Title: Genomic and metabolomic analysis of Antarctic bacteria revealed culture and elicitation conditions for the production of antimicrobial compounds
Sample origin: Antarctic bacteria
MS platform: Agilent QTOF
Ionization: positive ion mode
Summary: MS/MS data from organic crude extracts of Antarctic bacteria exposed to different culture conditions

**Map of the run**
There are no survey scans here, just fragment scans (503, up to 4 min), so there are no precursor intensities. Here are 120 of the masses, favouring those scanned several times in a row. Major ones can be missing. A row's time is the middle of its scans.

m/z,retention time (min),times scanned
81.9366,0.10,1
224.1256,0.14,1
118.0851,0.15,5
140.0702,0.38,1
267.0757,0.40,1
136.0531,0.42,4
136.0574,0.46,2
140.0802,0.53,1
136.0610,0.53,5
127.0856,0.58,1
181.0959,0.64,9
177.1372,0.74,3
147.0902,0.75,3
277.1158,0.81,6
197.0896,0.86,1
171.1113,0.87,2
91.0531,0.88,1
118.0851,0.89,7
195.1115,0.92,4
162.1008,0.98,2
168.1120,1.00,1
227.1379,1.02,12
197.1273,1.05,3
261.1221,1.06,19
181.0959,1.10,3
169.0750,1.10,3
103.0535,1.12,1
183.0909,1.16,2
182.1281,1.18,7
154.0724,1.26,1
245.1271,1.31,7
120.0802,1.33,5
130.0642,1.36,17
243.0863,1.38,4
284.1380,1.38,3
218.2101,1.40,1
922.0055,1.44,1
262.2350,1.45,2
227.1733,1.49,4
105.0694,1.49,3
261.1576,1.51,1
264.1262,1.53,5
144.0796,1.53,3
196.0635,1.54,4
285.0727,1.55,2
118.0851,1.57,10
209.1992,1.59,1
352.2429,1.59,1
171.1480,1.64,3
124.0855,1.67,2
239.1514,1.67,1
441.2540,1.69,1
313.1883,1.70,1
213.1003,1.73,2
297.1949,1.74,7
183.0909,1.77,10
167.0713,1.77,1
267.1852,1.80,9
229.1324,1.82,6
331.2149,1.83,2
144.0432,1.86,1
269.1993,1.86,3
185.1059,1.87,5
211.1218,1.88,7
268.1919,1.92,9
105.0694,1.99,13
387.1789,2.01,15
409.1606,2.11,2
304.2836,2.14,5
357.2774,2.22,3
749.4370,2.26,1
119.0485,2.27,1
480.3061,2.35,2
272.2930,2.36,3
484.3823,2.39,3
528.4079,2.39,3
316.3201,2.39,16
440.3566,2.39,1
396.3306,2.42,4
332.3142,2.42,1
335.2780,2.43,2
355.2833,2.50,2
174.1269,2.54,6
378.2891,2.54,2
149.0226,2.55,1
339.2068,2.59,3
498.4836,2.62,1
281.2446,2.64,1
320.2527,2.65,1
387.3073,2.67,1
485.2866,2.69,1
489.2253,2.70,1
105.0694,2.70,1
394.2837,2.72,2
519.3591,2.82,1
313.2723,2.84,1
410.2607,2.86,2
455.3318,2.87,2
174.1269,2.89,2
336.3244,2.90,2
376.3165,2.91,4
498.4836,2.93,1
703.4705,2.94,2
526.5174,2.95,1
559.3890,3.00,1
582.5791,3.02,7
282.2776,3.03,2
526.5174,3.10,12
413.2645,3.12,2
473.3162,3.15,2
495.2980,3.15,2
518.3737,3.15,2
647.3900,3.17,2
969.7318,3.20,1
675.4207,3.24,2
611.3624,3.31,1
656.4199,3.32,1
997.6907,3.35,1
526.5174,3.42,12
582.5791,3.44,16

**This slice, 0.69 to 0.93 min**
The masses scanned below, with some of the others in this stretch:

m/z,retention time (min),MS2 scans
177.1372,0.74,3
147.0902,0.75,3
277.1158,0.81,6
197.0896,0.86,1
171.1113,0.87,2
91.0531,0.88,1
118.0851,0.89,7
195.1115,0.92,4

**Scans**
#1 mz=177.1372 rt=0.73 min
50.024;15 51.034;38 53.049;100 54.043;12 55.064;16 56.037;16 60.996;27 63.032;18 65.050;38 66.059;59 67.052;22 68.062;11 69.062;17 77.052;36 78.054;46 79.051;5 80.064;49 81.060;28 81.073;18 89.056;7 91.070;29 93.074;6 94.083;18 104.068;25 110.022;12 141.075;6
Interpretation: Tentative composition C11H17N2+. This scan alone may not settle the call. Some main peaks are unassigned, so the spectrum may be mixed.

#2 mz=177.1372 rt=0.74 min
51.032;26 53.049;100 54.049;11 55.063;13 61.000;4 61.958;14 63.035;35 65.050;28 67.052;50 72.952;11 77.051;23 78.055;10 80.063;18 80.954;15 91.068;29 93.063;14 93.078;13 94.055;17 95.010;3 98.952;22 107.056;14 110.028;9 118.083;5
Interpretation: Ion formula C11H17N2+; adduct and structure open. This scan alone may not settle the call. Some main peaks are unassigned, so the spectrum may be mixed.

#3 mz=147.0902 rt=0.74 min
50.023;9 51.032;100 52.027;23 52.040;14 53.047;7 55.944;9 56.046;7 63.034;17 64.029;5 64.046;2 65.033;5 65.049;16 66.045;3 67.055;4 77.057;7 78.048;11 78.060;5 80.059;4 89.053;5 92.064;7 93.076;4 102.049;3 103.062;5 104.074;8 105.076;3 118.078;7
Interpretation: Ion formula C9H11N2+; adduct and structure open. This scan alone may not settle the call. Some main peaks are unassigned, so the spectrum may be mixed.

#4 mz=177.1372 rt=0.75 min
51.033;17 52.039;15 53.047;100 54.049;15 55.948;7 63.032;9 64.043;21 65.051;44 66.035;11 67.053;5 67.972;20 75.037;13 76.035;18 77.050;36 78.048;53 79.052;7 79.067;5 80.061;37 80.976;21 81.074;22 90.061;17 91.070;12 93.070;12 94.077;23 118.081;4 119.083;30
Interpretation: Tentative composition C11H17N2+. This scan alone may not settle the call. Some main peaks are unassigned, so the spectrum may be mixed.

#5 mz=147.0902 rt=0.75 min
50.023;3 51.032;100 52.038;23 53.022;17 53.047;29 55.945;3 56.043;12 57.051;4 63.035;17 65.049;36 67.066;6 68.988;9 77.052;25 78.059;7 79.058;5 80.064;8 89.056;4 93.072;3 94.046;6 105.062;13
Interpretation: Tentative composition C9H11N2+. This scan alone may not settle the call. Some main peaks are unassigned, so the spectrum may be mixed.

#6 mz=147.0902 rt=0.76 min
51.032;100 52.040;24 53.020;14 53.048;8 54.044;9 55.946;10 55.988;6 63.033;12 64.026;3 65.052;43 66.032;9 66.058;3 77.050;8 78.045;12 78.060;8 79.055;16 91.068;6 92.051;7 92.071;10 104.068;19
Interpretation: Tentative composition C9H11N2+. This scan alone may not settle the call. Some main peaks are unassigned, so the spectrum may be mixed.

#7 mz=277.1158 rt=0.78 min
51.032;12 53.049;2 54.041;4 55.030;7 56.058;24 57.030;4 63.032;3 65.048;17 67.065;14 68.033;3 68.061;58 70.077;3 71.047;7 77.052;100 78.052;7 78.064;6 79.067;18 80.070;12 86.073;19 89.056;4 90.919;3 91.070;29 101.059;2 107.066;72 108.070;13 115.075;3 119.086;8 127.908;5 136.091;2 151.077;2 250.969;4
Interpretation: Ion formula C14H17N2O4+; adduct and structure open. This scan alone may not settle the call. Some main peaks are unassigned, so the spectrum may be mixed.

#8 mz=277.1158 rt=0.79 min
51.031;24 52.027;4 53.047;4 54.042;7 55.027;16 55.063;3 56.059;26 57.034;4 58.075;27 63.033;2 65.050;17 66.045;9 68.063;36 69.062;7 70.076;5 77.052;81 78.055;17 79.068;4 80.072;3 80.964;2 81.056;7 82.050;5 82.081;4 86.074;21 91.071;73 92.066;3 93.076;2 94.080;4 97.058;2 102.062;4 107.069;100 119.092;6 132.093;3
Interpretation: Ion formula C14H17N2O4+; adduct and structure open. This scan alone may not settle the call. Some main peaks are unassigned, so the spectrum may be mixed.

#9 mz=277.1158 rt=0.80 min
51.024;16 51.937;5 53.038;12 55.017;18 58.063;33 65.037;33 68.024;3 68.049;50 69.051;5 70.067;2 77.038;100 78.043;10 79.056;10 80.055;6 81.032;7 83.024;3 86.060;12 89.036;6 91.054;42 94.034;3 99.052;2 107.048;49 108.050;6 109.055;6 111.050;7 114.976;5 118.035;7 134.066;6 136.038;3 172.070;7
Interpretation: Tentatively cyclo(3-Hydroxy-Pro-Tyr), O=C1NC(Cc2ccc(O)cc2)C(=O)N2CC(O)CC12 or a related isomer (C14H16N2O4, [M+H]+).
Fragment ions:
- m/z 107.048 C7H7O+
- m/z 91.054 C7H7+
- m/z 86.060 C4H8NO+
- m/z 81.032 C5H5O+
- m/z 77.038 C6H5+
- m/z 68.049 C4H6N+
- m/z 65.037 C5H5+
- m/z 58.063 C3H8N+
- m/z 55.017 C3H3O+
- m/z 53.038 C4H5+
- m/z 51.024 C4H3+

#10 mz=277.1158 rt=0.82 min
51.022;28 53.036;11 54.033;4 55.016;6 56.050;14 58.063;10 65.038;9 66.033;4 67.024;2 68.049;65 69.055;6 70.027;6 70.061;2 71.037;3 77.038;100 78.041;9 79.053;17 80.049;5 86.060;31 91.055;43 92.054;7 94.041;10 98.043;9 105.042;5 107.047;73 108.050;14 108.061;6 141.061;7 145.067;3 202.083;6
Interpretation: Tentatively cyclo(3-Hydroxy-Pro-Tyr), O=C1NC(Cc2ccc(O)cc2)C(=O)N2CC(O)CC12 or a related isomer (C14H16N2O4, [M+H]+). Likely class: Carboxylic acids and derivatives.
Fragment ions:
- m/z 107.047 C7H7O+
- m/z 91.055 C7H7+
- m/z 86.060 C4H8NO+
- m/z 80.049 C5H6N+
- m/z 79.053 C6H7+
- m/z 77.038 C6H5+
- m/z 70.027 C3H4NO+
- m/z 68.049 C4H6N+
- m/z 65.038 C5H5+
- m/z 58.063 C3H8N+
- m/z 56.050 C3H6N+
- m/z 55.016 C3H3O+
- m/z 54.033 C3H4N+
- m/z 51.022 C4H3+

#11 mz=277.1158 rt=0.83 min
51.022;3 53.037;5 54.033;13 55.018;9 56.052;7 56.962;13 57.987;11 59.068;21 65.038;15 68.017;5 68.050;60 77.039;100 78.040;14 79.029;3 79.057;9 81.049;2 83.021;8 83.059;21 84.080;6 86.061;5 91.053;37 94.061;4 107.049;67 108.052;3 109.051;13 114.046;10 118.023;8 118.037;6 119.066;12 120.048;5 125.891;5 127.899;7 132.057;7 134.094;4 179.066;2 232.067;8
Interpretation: Tentatively cyclo(3-Hydroxy-Pro-Tyr), O=C1NC(Cc2ccc(O)cc2)C(=O)N2CC(O)CC12 or a related isomer (C14H16N2O4, [M+H]+). Likely class: Carboxylic acids and derivatives.
Fragment ions:
- m/z 107.049 C7H7O+
- m/z 91.053 C7H7+
- m/z 86.061 C4H8NO+
- m/z 84.080 C5H10N+
- m/z 83.059 C4H7N2+
- m/z 77.039 C6H5+
- m/z 68.050 C4H6N+
- m/z 65.038 C5H5+
- m/z 55.018 C3H3O+
- m/z 54.033 C3H4N+
- m/z 53.037 C4H5+

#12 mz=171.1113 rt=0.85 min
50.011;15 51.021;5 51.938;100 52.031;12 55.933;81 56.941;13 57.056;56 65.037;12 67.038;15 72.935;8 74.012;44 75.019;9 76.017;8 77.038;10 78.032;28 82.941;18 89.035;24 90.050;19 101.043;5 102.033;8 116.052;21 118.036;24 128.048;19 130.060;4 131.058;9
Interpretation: Tentative composition C8H15N2O2+. This scan alone may not settle the call. Some main peaks are unassigned, so the spectrum may be mixed.

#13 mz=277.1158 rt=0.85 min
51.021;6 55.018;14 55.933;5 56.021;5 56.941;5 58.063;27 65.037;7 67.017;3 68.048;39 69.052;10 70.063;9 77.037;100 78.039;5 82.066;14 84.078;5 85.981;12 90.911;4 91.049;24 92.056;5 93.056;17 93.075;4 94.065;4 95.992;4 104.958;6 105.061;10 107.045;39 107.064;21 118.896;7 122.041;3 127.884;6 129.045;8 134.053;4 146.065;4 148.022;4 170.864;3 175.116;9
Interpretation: Tentatively cyclo(3-Hydroxy-Pro-Tyr), O=C1NC(Cc2ccc(O)cc2)C(=O)N2CC(O)CC12 or a related isomer (C14H16N2O4, [M+H]+). This scan alone may not settle the call.
Fragment ions:
- m/z 129.045 C8H5N2+
- m/z 107.045 C2H7N2O3+
- m/z 94.065 C6H8N+
- m/z 93.056 C3H9O3+
- m/z 91.049 C2H7N2O2+
- m/z 82.066 C5H8N+
- m/z 77.037 C6H5+
- m/z 68.048 C4H6N+
- m/z 65.037 C5H5+
- m/z 58.063 C3H8N+
- m/z 55.018 C3H3O+
- m/z 51.021 C4H3+

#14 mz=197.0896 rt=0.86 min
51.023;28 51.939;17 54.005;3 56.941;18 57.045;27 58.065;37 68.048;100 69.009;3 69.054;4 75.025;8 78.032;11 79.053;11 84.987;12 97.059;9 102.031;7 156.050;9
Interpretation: Ion formula C9H13N2O3+; adduct and structure open. This scan alone may not settle the call.
Fragment ions:
- m/z 79.053 C6H7+
- m/z 78.032 C5H4N+
- m/z 68.048 C4H6N+
- m/z 58.065 C3H8N+
- m/z 57.045 C2H5N2+
- m/z 51.023 C4H3+

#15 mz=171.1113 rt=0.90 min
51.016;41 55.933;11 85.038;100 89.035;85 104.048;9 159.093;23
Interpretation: Tentative composition C8H15N2O2+. This scan alone may not settle the call.
Fragment ions:
- m/z 104.048 C7H6N+
- m/z 89.035 C2H5N2O2+ (loss of C6H10)
- m/z 85.038 C3H5N2O+ (loss of C5H10O)

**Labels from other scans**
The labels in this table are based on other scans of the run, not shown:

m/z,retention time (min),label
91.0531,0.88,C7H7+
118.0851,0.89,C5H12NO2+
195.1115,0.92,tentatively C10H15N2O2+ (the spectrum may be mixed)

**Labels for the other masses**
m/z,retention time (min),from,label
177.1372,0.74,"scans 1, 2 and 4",tentatively C11H17N2+ (the spectrum may be mixed)
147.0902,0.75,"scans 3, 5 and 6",probably C9H11N2+ (the spectrum may be mixed)
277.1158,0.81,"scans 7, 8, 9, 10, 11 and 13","tentatively cyclo(3-Hydroxy-Pro-Tyr) or an isomer, C14H16N2O4 [M+H]+"
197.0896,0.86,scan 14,probably C9H13N2O3+
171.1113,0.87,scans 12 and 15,tentatively C8H15N2O2+ (the spectrum may be mixed)